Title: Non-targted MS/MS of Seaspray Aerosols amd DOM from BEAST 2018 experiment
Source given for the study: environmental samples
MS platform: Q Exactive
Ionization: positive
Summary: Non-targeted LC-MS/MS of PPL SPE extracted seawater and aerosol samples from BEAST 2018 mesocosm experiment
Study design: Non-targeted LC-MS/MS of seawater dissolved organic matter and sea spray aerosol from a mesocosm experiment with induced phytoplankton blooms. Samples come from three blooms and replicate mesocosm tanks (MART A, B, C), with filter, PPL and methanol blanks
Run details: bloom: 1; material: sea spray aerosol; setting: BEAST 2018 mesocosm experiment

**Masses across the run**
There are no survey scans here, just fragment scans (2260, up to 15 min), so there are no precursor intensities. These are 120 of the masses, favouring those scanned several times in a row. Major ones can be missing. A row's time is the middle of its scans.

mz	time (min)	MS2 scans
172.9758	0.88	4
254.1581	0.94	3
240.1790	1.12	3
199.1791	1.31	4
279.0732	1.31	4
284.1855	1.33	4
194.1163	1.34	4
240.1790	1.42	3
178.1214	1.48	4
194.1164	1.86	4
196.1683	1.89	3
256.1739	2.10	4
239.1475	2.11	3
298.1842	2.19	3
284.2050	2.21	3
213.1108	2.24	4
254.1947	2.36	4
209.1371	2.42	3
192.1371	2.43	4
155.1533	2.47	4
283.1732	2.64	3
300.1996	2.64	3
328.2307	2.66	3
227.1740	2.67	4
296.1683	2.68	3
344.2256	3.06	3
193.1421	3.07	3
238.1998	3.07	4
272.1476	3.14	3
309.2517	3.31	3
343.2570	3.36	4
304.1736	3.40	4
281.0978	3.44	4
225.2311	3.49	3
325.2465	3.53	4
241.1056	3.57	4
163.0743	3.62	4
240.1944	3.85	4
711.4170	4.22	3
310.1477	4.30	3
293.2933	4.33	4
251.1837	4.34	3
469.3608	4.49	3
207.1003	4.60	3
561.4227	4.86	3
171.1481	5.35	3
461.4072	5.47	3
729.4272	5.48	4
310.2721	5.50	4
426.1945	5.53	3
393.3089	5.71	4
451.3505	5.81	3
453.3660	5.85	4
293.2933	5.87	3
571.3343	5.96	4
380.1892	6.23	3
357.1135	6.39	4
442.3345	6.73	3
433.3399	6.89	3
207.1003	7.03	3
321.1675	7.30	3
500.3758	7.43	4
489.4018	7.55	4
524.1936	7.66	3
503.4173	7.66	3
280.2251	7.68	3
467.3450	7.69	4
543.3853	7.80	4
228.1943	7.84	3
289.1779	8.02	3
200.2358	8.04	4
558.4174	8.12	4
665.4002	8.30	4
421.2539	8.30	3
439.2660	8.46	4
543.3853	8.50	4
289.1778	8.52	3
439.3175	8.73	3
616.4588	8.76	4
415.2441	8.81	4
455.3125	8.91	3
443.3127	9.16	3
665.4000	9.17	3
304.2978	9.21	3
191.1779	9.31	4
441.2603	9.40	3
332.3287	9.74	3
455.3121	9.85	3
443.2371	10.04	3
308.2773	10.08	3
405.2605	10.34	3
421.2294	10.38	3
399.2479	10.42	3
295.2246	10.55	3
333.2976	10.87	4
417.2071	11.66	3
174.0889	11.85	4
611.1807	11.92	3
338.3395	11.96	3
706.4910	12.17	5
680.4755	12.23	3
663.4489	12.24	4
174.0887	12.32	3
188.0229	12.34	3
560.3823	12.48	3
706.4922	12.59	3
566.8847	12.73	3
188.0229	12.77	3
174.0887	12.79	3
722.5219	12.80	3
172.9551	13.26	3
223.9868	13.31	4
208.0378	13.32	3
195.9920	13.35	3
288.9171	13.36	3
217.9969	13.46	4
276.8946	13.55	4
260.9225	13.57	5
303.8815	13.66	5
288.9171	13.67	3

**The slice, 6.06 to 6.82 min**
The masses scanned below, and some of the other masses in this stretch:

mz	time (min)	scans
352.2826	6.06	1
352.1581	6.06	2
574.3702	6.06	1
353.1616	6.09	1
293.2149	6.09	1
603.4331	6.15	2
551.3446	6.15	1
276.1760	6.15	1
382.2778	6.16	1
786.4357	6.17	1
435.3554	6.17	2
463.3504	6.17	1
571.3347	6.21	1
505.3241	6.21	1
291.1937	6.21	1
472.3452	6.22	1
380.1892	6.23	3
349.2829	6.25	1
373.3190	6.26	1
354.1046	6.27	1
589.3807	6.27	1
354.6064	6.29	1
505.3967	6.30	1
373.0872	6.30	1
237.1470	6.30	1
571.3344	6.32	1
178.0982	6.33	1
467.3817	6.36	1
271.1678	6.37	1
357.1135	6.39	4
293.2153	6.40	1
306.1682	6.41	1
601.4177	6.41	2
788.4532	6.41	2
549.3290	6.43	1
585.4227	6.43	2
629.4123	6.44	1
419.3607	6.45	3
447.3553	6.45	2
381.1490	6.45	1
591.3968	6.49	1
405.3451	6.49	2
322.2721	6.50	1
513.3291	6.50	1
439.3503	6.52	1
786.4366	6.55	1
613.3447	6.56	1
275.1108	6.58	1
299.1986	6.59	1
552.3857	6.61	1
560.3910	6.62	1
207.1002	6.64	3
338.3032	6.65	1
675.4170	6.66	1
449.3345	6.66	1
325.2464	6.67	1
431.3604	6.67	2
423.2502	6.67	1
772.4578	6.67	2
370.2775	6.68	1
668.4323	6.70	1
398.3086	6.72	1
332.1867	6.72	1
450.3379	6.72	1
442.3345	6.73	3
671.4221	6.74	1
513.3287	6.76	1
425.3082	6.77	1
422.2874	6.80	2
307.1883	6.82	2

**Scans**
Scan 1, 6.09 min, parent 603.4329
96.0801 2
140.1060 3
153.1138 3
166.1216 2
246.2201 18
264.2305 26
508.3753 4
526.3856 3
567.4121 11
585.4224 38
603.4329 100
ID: Ion formula C35H59N2O6+; adduct and structure open.
Annotated peaks:
96.0801 C6H10N+
140.1060 C8H14NO+
166.1216 C10H16NO+
246.2201 C17H28N+
264.2305 C17H30NO+
508.3753 C33H50NO3+
526.3856 C33H52NO4+ (loss of C2H7NO2)
567.4121 C35H55N2O4+ (loss of 2 H2O)
585.4224 C35H57N2O5+ (loss of H2O)
603.4329 precursor

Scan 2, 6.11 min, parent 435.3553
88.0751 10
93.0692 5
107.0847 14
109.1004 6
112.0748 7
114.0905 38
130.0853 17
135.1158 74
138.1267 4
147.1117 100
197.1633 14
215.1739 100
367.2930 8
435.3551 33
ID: Likely formula C26H46N2O3 ([M+H]+, ion C26H47N2O3+).
Annotated peaks:
88.0751 C4H10NO+
93.0692 C7H9+
107.0847 C8H11+
109.1004 C8H13+
112.0748 C6H10NO+
114.0905 C6H12NO+
130.0853 C6H12NO2+
135.1158 C10H15+
138.1267 C9H16N+
147.1117 C6H15N2O2+
197.1633 C11H21N2O+
215.1739 C11H23N2O2+
367.2930 C21H39N2O3+ (loss of C5H8)
435.3551 precursor

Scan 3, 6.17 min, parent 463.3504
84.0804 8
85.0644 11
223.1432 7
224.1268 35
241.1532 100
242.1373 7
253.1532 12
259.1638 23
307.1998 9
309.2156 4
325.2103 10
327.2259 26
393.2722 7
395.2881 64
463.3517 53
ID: Neutral losses: C5H8 to 395.2881. Formula candidates: C27H47N2O4+, score 0.63. The first would be C27H46N2O4 as [M+H]+. Assuming C27H47N2O4+: peaks explained: 395.2881 C22H39N2O4+, 393.2722 C22H37N2O4+, 327.2259 C17H31N2O4+, 325.2103 C17H29N2O4+, 309.2156 C17H29N2O3+, 307.1998 C17H27N2O3+, 259.1638 C12H23N2O4+, 253.1532 C13H21N2O3+, 242.1373 C12H20NO4+, 241.1532 C12H21N2O3+, 224.1268 C12H18NO3+, 223.1432 C12H19N2O2+, 85.0644 C5H9O+, 84.0804 C5H10N+. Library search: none.

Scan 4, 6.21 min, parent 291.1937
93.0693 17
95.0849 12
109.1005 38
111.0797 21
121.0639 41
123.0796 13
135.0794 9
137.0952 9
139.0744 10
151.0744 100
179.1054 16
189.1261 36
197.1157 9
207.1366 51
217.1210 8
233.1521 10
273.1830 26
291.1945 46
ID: Ion formula C18H27O3+; adduct and structure open.
Annotated peaks:
93.0693 C7H9+ (loss of C11H18O3)
95.0849 C7H11+ (loss of C11H16O3)
109.1005 C8H13+ (loss of C10H14O3)
111.0797 C7H11O+ (loss of C11H16O2)
121.0639 C8H9O+ (loss of C10H18O2)
123.0796 C8H11O+ (loss of C10H16O2)
135.0794 C9H11O+ (loss of C9H16O2)
137.0952 C9H13O+ (loss of C9H14O2)
139.0744 C8H11O2+ (loss of C10H16O)
151.0744 C9H11O2+ (loss of C9H16O)
179.1054 C11H15O2+ (loss of C7H12O)
189.1261 C13H17O+ (loss of C5H10O2)
197.1157 C11H17O3+ (loss of C7H10)
207.1366 C13H19O2+ (loss of C5H8O)
217.1210 C14H17O2+ (loss of C4H10O)
233.1521 C15H21O2+ (loss of C3H6O)
273.1830 C18H25O2+ (loss of H2O)
291.1945 precursor

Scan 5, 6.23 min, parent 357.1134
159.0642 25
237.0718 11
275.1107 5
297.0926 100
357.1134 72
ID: Likely formula C14H22O9 ([M+Na]+, ion C14H22NaO9+).
Ranked candidates for C14H22O9 [M+Na]+:
[2-acetyloxy-3-(2,3-diacetyloxypropoxy)propyl] acetate, CC(=O)OCC(COCC(COC(C)=O)OC(C)=O)OC(C)=O: 43%
CC(=O)OCC(COC(C)=O)OCC(COC(C)=O)OC(C)=O: 13%
CC(=O)OCC(COC(C)=O)OC(COC(C)=O)COC(C)=O: 9%
not listed: 35%
Annotated peaks:
159.0642 C7H11O4+ (loss of C7H11NaO5)
237.0718 C10H14NaO5+ (loss of C4H8O4)
275.1107 C12H19O7+ (loss of C2H3NaO2)
297.0926 C12H18NaO7+ (loss of C2H4O2)
357.1134 precursor

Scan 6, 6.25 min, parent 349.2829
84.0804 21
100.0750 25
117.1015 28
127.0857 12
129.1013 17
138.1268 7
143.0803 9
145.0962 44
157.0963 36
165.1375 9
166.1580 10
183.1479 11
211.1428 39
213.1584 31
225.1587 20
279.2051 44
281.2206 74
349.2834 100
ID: Neutral losses: C5H8 to 281.2206. Formula candidates: C21H37N2O2+, score 0.64. The first would be C21H36N2O2 as [M+H]+. Assuming C21H37N2O2+: fragments: 281.2206 C16H29N2O2+, 279.2051 C16H27N2O2+, 225.1587 C12H21N2O2+, 213.1584 C11H21N2O2+, 211.1428 C11H19N2O2+, 183.1479 C10H19N2O+, 166.1580 C11H20N+, 165.1375 C10H17N2+, 157.0963 C7H13N2O2+, 145.0962 C6H13N2O2+, 143.0803 C6H11N2O2+, 138.1268 C9H16N+, 129.1013 C6H13N2O+, 127.0857 C6H11N2O+, 117.1015 C5H13N2O+, 100.0750 C5H10NO+, 84.0804 C5H10N+. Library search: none.

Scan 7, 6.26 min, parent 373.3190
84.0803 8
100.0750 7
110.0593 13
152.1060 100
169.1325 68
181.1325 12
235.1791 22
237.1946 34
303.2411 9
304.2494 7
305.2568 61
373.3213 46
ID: Neutral losses: C5H8 to 305.2568. Formula candidates: C24H41N2O+, score 0.74. The first would be C24H40N2O as [M+H]+. Assuming C24H41N2O+: peaks explained: 305.2568 C19H33N2O+, 303.2411 C19H31N2O+, 237.1946 C14H25N2O+, 235.1791 C14H23N2O+, 181.1325 C10H17N2O+, 169.1325 C9H17N2O+, 152.1060 C9H14NO+, 110.0593 C6H8NO+, 100.0750 C5H10NO+, 84.0803 C5H10N+. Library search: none.

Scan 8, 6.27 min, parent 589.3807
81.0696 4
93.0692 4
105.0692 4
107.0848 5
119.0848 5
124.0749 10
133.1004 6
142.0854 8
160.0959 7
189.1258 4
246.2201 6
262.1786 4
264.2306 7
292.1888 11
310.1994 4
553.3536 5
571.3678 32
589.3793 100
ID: Tentative composition C33H53N2O7+.
Annotated peaks:
81.0696 C6H9+
93.0692 C7H9+
105.0692 C8H9+
107.0848 C8H11+
119.0848 C9H11+
124.0749 C7H10NO+
133.1004 C10H13+
142.0854 C7H12NO2+
160.0959 C7H14NO3+
189.1258 C13H17O+
246.2201 C17H28N+
262.1786 C16H24NO2+
264.2306 C17H30NO+
292.1888 C17H26NO3+
310.1994 C17H28NO4+
589.3793 precursor

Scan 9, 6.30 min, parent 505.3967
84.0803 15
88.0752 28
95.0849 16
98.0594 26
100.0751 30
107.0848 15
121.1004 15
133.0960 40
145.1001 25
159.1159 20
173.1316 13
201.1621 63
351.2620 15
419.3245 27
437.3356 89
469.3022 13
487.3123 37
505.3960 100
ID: Neutral losses: C5H8 to 437.3356. Formula candidates: C30H53N2O4+, score 0.74. The first would be C30H52N2O4 as [M+H]+. Assuming C30H53N2O4+: assigned ions: 437.3356 C25H45N2O4+, 419.3245 C25H43N2O3+, 351.2620 C20H35N2O3+, 201.1621 C15H21+, 173.1316 C13H17+, 159.1159 C12H15+, 145.1001 C11H13+, 133.0960 C5H13N2O2+, 121.1004 C9H13+, 107.0848 C8H11+, 100.0751 C5H10NO+, 98.0594 C5H8NO+, 95.0849 C7H11+, 88.0752 C4H10NO+, 84.0803 C5H10N+. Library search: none.

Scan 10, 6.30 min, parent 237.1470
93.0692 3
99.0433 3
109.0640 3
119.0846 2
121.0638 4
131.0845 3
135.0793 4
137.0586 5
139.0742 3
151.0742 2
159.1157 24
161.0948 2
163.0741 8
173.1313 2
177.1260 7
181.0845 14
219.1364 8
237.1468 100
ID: Ion formula C14H21O3+; adduct and structure open.
Annotated peaks:
93.0692 C7H9+ (loss of C7H12O3)
99.0433 C5H7O2+ (loss of C9H14O)
109.0640 C7H9O+ (loss of C7H12O2)
119.0846 C9H11+ (loss of C5H10O3)
121.0638 C8H9O+ (loss of C6H12O2)
131.0845 C10H11+ (loss of C4H10O3)
135.0793 C9H11O+ (loss of C5H10O2)
137.0586 C8H9O2+ (loss of C6H12O)
139.0742 C8H11O2+ (loss of C6H10O)
151.0742 C9H11O2+ (loss of C5H10O)
159.1157 C12H15+ (loss of C2H6O3)
161.0948 C11H13O+ (loss of C3H8O2)
163.0741 C10H11O2+ (loss of C4H10O)
173.1313 C13H17+ (loss of CH2O2 + H2O)
177.1260 C12H17O+ (loss of C2H4O2)
181.0845 C10H13O3+ (loss of C4H8)
219.1364 C14H19O2+ (loss of H2O)
237.1468 precursor

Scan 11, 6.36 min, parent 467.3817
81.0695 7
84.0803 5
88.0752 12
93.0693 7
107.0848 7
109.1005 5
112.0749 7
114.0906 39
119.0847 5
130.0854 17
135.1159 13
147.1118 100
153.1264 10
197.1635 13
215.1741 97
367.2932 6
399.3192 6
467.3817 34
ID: Formula candidates: C27H51N2O4+, score 0.61. Assuming C27H51N2O4+: fragment formulas: 399.3192 C22H43N2O4+, 367.2932 C21H39N2O3+, 215.1741 C11H23N2O2+, 197.1635 C11H21N2O+, 153.1264 C10H17O+, 147.1118 C6H15N2O2+, 135.1159 C10H15+, 130.0854 C6H12NO2+, 119.0847 C9H11+, 114.0906 C6H12NO+, 112.0749 C6H10NO+, 109.1005 C8H13+, 107.0848 C8H11+, 93.0693 C7H9+, 88.0752 C4H10NO+, 84.0803 C5H10N+, 81.0695 C6H9+. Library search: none.

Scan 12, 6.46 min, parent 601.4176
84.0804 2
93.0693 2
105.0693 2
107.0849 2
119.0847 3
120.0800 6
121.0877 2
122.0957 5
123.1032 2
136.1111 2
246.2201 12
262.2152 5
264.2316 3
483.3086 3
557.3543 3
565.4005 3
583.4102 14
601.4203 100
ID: Ion formula C35H57N2O6+; adduct and structure open.
Annotated peaks:
84.0804 C5H10N+
93.0693 C7H9+
105.0693 C8H9+
107.0849 C8H11+
119.0847 C9H11+
120.0800 C8H10N+
121.0877 C8H11N+•
122.0957 C8H12N+
136.1111 C9H14N+
246.2201 C17H28N+
262.2152 C17H28NO+
483.3086 C30H43O5+ (loss of C5H14N2O)
557.3543 C32H49N2O6+ (loss of C3H8)
601.4203 precursor

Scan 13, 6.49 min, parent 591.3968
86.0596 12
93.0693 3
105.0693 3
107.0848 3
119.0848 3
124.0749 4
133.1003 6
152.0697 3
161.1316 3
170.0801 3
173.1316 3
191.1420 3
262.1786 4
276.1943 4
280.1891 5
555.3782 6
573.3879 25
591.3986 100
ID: Tentative composition C33H55N2O7+.
Annotated peaks:
86.0596 C4H8NO+
93.0693 C7H9+
105.0693 C8H9+
107.0848 C8H11+
119.0848 C9H11+
124.0749 C7H10NO+
133.1003 C10H13+
152.0697 C8H10NO2+
161.1316 C12H17+
170.0801 C8H12NO3+
173.1316 C13H17+
191.1420 C13H19O+
262.1786 C16H24NO2+
276.1943 C17H26NO2+
280.1891 C16H26NO3+
591.3986 precursor

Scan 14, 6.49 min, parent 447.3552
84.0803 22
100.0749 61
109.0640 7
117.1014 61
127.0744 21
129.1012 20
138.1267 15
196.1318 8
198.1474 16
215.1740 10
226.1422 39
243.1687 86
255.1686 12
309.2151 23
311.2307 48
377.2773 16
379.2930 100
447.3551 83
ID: Neutral losses: C5H8 to 379.2930. Formula candidates: C27H47N2O3+, score 0.84. The first would be C27H46N2O3 as [M+H]+. Assuming C27H47N2O3+: assigned ions: 379.2930 C22H39N2O3+, 377.2773 C22H37N2O3+, 311.2307 C17H31N2O3+, 309.2151 C17H29N2O3+, 255.1686 C13H23N2O3+, 243.1687 C12H23N2O3+, 226.1422 C12H20NO3+, 215.1740 C11H23N2O2+, 198.1474 C11H20NO2+, 196.1318 C11H18NO2+, 138.1267 C9H16N+, 129.1012 C6H13N2O+, 127.0744 C7H11O2+, 117.1014 C5H13N2O+, 109.0640 C7H9O+, 100.0749 C5H10NO+, 84.0803 C5H10N+. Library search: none.

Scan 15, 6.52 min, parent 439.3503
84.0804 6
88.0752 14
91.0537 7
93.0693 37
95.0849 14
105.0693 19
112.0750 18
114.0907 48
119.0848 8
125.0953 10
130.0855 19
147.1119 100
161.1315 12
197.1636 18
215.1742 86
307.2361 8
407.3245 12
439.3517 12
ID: Likely formula C25H46N2O4 ([M+H]+, ion C25H47N2O4+).
Annotated peaks:
84.0804 C5H10N+
88.0752 C4H10NO+
91.0537 C7H7+
93.0693 C7H9+
95.0849 C7H11+
105.0693 C8H9+
112.0750 C6H10NO+
114.0907 C6H12NO+
119.0848 C9H11+
125.0953 C8H13O+
130.0855 C6H12NO2+
147.1119 C6H15N2O2+
161.1315 C12H17+
197.1636 C11H21N2O+
215.1742 C11H23N2O2+
307.2361 C18H31N2O2+ (loss of C7H16O2)
407.3245 C24H43N2O3+ (loss of CH4O)
439.3517 precursor

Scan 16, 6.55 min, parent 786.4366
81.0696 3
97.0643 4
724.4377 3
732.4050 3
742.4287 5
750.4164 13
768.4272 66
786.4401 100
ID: Neutral losses: H2O to 768.4272, 2 H2O to 750.4164. Low-mass fragments fit 97.0643 C6H9O+. No confident formula. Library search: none.

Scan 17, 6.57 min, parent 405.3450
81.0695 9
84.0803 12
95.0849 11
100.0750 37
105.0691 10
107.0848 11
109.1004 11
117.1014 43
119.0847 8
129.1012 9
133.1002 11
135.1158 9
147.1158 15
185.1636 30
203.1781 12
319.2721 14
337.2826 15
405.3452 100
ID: Tentative composition C25H45N2O2+.
Annotated peaks:
81.0695 C6H9+
84.0803 C5H10N+
95.0849 C7H11+
100.0750 C5H10NO+
105.0691 C8H9+
107.0848 C8H11+
109.1004 C8H13+
117.1014 C5H13N2O+
119.0847 C9H11+
129.1012 C6H13N2O+
133.1002 C10H13+
135.1158 C10H15+
147.1158 C11H15+
185.1636 C10H21N2O+
203.1781 C15H23+
319.2721 C20H35N2O+ (loss of C5H10O)
337.2826 C20H37N2O2+ (loss of C5H8)
405.3452 precursor

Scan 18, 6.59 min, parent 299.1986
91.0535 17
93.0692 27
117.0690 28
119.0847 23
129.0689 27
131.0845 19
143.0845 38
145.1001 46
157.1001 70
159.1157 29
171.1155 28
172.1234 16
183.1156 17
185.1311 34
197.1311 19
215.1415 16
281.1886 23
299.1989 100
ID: Ion formula C20H27O2+; adduct and structure open.
Annotated peaks:
91.0535 C7H7+
93.0692 C7H9+
117.0690 C9H9+ (loss of C11H18O2)
119.0847 C9H11+ (loss of C11H16O2)
129.0689 C10H9+ (loss of C10H18O2)
131.0845 C10H11+ (loss of C10H16O2)
143.0845 C11H11+ (loss of C9H16O2)
145.1001 C11H13+ (loss of C9H14O2)
157.1001 C12H13+ (loss of C8H14O2)
159.1157 C12H15+ (loss of C8H12O2)
171.1155 C13H15+ (loss of C7H12O2)
172.1234 C13H16+•
183.1156 C14H15+ (loss of C6H12O2)
185.1311 C14H17+ (loss of C6H10O2)
197.1311 C15H17+ (loss of C5H10O2)
215.1415 C15H19O+ (loss of C5H8O)
281.1886 C20H25O+ (loss of H2O)
299.1989 precursor

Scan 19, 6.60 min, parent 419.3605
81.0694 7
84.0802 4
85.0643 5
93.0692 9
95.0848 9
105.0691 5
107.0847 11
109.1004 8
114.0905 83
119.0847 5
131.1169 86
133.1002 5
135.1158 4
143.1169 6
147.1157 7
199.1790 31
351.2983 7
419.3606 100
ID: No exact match. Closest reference: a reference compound, CC(=O)NCCCCNC(C)C1CCC2C3CCC4CC(O)CCC4(C)C3CCC12C ([M+H]+ 433.3789), shifted by -14.0157 (-CH2). That gives C26H46N2O2 ([M+H]+). The link is tentative.
Annotated peaks:
81.0694 C6H9+
93.0692 C7H9+
95.0848 C7H11+
105.0691 C8H9+
107.0847 C8H11+
109.1004 C8H13+
114.0905 C6H12NO+
119.0847 C9H11+
131.1169 C6H15N2O+
133.1002 C10H13+
135.1158 C10H15+
147.1157 C11H15+
419.3606 precursor

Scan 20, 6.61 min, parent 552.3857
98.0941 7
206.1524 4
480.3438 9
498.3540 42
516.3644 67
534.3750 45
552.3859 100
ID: Ion formula C31H54NO7+; adduct and structure open.
Annotated peaks:
206.1524 C13H20NO+
480.3438 C31H46NO3+
498.3540 C31H48NO4+ (loss of 3 H2O)
516.3644 C31H50NO5+ (loss of 2 H2O)
534.3750 C31H52NO6+ (loss of H2O)
552.3859 precursor

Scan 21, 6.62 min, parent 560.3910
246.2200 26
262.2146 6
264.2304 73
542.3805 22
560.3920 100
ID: The ion is best explained as C33H54NO6+.
Annotated peaks:
246.2200 C17H28N+
262.2146 C17H28NO+
264.2304 C17H30NO+
542.3805 C33H52NO5+ (loss of H2O)
560.3920 precursor

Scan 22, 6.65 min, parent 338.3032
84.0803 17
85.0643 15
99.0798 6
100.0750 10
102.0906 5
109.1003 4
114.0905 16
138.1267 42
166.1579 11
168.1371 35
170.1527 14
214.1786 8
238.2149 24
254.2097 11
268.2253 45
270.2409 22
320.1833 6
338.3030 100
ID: Ion formula C21H40NO2+; adduct and structure open.
Annotated peaks:
84.0803 C5H10N+
85.0643 C5H9O+
99.0798 C6H11O+
100.0750 C5H10NO+
102.0906 C5H12NO+
109.1003 C8H13+
114.0905 C6H12NO+
138.1267 C9H16N+
166.1579 C11H20N+ (loss of C10H20O2)
168.1371 C10H18NO+ (loss of C11H22O)
170.1527 C10H20NO+ (loss of C11H20O)
214.1786 C12H24NO2+ (loss of C9H16)
238.2149 C15H28NO+ (loss of C6H12O)
254.2097 C15H28NO2+ (loss of C6H12)
268.2253 C16H30NO2+ (loss of C5H10)
270.2409 C16H32NO2+ (loss of C5H8)
338.3030 precursor

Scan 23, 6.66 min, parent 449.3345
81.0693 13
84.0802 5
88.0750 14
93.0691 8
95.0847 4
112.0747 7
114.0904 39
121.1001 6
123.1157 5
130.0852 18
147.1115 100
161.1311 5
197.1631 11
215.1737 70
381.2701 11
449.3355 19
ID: Likely formula C26H44N2O4 ([M+H]+, ion C26H45N2O4+).
Annotated peaks:
81.0693 C6H9+
84.0802 C5H10N+
88.0750 C4H10NO+
93.0691 C7H9+
95.0847 C7H11+
112.0747 C6H10NO+
114.0904 C6H12NO+
121.1001 C9H13+
123.1157 C9H15+
130.0852 C6H12NO2+
147.1115 C6H15N2O2+
161.1311 C12H17+
197.1631 C11H21N2O+
215.1737 C11H23N2O2+
449.3355 precursor

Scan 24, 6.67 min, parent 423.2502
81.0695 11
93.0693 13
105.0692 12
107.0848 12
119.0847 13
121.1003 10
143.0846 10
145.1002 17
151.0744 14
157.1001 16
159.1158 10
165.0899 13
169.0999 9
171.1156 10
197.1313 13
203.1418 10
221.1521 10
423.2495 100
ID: Ion formula C27H35O4+; adduct and structure open.
Annotated peaks:
81.0695 C6H9+
93.0693 C7H9+
105.0692 C8H9+
107.0848 C8H11+
119.0847 C9H11+
121.1003 C9H13+
143.0846 C11H11+
145.1002 C11H13+
151.0744 C9H11O2+
157.1001 C12H13+
159.1158 C12H15+
165.0899 C10H13O2+
169.0999 C13H13+
171.1156 C13H15+
197.1313 C15H17+
203.1418 C14H19O+
221.1521 C14H21O2+
423.2495 precursor

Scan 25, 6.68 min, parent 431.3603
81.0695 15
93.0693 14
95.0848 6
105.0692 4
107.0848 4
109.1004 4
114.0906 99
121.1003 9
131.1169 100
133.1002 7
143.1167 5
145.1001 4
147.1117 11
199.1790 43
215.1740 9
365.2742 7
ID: Level 3: related to the [M+H]+ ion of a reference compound, CC(=O)NCCCCNC(C)C1CCC2C3CCC4CC(O)CCC4(C)C3CCC12C, with -H2 (-2.0157 Da). Ion C27H47N2O2+, neutral C27H46N2O2. The link is tentative.
Annotated peaks:
81.0695 C6H9+
93.0693 C7H9+
95.0848 C7H11+
105.0692 C8H9+
107.0848 C8H11+
109.1004 C8H13+
114.0906 C6H12NO+
121.1003 C9H13+
131.1169 C6H15N2O+
133.1002 C10H13+
145.1001 C11H13+
147.1117 C6H15N2O2+

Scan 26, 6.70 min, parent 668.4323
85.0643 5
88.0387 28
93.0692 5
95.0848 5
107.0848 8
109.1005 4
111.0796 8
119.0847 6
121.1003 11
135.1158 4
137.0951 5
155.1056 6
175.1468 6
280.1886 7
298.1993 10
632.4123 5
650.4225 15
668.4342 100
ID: Ion formula C36H62NO10+; adduct and structure open.
Annotated peaks:
85.0643 C5H9O+
88.0387 C3H6NO2+
93.0692 C7H9+
95.0848 C7H11+
107.0848 C8H11+
109.1005 C8H13+
111.0796 C7H11O+
119.0847 C9H11+
121.1003 C9H13+
135.1158 C10H15+
137.0951 C9H13O+
155.1056 C9H15O2+
175.1468 C13H19+
280.1886 C16H26NO3+
298.1993 C16H28NO4+
632.4123 C36H58NO8+ (loss of 2 H2O)
650.4225 C36H60NO9+ (loss of H2O)
668.4342 precursor

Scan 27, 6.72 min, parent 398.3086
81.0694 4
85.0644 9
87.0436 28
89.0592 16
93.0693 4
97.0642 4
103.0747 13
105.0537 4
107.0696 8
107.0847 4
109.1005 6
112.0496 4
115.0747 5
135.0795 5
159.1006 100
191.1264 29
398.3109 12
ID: Tentative composition C19H44NO7+.
Annotated peaks:
81.0694 C6H9+
85.0644 C5H9O+
87.0436 C4H7O2+
89.0592 C4H9O2+
93.0693 C7H9+
97.0642 C6H9O+
103.0747 C5H11O2+
105.0537 C4H9O3+
107.0696 C4H11O3+
107.0847 C8H11+
109.1005 C8H13+
115.0747 C6H11O2+
135.0795 C9H11O+
159.1006 C8H15O3+
191.1264 C9H19O4+
398.3109 precursor

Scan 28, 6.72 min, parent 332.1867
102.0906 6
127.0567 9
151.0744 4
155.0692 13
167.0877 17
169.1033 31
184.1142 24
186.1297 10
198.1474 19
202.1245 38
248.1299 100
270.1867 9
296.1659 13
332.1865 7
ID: Likely formula C16H29NO4S ([M+H]+, ion C16H30NO4S+).
Annotated peaks:
102.0906 C5H12NO+
127.0567 C7H11S+
151.0744 C9H11O2+
155.0692 C8H11O3+ (loss of C8H19NOS)
167.0877 C10H15S+ (loss of C6H15NO4)
169.1033 C10H17S+ (loss of C6H13NO4)
184.1142 C10H18NS+ (loss of C6H12O4)
186.1297 C10H20NS+ (loss of C6H10O4)
198.1474 C11H20NO2+ (loss of C5H10O2S)
202.1245 C10H20NOS+ (loss of C6H10O3)
248.1299 C11H22NO3S+ (loss of C5H8O)
270.1867 C15H28NOS+ (loss of CH2O3)
296.1659 C16H26NO2S+ (loss of 2 H2O)
332.1865 precursor

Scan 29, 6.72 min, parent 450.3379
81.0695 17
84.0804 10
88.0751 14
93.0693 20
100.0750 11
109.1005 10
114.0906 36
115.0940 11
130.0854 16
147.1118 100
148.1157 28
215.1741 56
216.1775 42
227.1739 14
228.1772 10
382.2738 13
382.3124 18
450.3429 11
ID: Tentative composition C26H45N2O4+. The selected precursor is its M+1 isotope peak.

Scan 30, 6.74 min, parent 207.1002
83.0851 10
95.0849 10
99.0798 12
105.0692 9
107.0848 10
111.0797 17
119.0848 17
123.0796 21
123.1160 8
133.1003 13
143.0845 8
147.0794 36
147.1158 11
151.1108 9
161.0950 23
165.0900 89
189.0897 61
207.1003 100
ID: Ion formula C12H15O3+; adduct and structure open.
Annotated peaks:
83.0851 C6H11+ (loss of C6H4O3)
95.0849 C7H11+ (loss of C5H4O3)
99.0798 C6H11O+ (loss of C6H4O2)
105.0692 C8H9+ (loss of C4H6O3)
107.0848 C8H11+ (loss of C4H4O3)
111.0797 C7H11O+ (loss of C5H4O2)
119.0848 C9H11+ (loss of C3H4O3)
123.0796 C8H11O+ (loss of C4H4O2)
123.1160 C9H15+ (loss of C3O3)
133.1003 C10H13+ (loss of C2H2O3)
143.0845 C11H11+ (loss of CH2O2 + H2O)
147.0794 C10H11O+ (loss of C2H4O2)
151.1108 C10H15O+ (loss of C2O2)
161.0950 C11H13O+ (loss of CH2O2)
165.0900 C10H13O2+ (loss of C2H2O)
189.0897 C12H13O2+ (loss of H2O)
207.1003 precursor

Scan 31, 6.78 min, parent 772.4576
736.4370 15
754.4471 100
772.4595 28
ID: Likely formula C43H65NO11 ([M+H]+, ion C43H66NO11+).
Ranked candidates for C43H65NO11 [M+H]+:
C=C1CCCC2=NCC(C)C(C)CC23CCC(C(O)CCC(=O)O)=CC3C2OC3(CC4CCCC5(CCC6(OC(C1)CC(O)C6O)O5)O4)CC(C)C(O)C2O3 (in silico): 12%
not listed: 88%
Annotated peaks:
736.4370 C43H62NO9+ (loss of 2 H2O)
754.4471 C43H64NO10+ (loss of H2O)
772.4595 precursor

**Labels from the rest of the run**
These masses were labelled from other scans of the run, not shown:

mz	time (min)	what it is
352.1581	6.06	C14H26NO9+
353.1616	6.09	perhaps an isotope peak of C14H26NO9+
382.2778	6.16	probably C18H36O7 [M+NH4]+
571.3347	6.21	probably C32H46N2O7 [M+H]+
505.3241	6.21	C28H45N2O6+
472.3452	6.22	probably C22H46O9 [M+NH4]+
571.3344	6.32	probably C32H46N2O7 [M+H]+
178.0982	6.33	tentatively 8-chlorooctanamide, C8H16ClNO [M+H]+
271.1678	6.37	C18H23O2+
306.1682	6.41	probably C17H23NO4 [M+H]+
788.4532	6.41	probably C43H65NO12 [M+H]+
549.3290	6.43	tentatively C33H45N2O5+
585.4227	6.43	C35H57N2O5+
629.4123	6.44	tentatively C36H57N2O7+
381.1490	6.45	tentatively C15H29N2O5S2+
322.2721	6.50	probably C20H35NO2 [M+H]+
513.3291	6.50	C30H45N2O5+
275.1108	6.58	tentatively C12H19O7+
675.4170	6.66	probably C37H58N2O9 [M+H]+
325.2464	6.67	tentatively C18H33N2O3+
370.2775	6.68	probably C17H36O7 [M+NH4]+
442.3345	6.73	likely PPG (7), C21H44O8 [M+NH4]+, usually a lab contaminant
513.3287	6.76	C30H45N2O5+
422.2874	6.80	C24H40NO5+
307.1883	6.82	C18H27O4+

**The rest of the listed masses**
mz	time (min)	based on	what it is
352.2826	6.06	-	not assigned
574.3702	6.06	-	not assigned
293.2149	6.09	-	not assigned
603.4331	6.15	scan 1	C35H59N2O6+
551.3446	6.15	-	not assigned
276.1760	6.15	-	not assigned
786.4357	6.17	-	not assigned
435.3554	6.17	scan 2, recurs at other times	probably C26H46N2O3 [M+H]+ (perhaps background, or a peak's tail)
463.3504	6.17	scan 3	not assigned
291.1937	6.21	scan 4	C18H27O3+
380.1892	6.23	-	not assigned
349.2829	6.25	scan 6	not assigned
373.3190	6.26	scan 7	not assigned
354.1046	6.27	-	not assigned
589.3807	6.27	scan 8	tentatively C33H53N2O7+
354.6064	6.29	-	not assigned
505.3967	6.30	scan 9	not assigned
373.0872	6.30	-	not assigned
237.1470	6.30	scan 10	C14H21O3+
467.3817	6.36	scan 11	not assigned
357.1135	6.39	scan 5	probably C14H22O9 [M+Na]+
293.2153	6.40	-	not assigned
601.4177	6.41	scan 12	C35H57N2O6+
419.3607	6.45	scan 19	probably C26H46N2O2 [M+H]+
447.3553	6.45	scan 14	not assigned
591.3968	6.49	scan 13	tentatively C33H55N2O7+
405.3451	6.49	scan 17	tentatively C25H45N2O2+
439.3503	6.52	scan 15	probably C25H46N2O4 [M+H]+
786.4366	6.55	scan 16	not assigned
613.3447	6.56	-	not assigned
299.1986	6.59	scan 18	C20H27O2+
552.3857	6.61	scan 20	C31H54NO7+
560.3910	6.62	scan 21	C33H54NO6+
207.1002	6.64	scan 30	C12H15O3+
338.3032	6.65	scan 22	C21H40NO2+
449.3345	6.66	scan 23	probably C26H44N2O4 [M+H]+
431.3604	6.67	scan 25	probably C27H46N2O2 [M+H]+
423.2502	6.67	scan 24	C27H35O4+
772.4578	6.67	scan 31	probably C43H65NO11 [M+H]+
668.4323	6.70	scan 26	C36H62NO10+
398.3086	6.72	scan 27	tentatively C19H44NO7+
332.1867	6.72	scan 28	probably C16H29NO4S [M+H]+
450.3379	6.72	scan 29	perhaps an isotope peak of C26H45N2O4+
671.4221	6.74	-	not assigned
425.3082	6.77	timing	probably [M+H]+ of the molecule that gives 442.3345 (likely PPG (7)), usually a lab contaminant

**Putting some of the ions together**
- At 6.73 min, 2 masses probably come from one molecule, likely PPG (7) (C21H44O8), usually a lab contaminant: 442.3345 [M+NH4]+ and 425.3082 [M+H]+.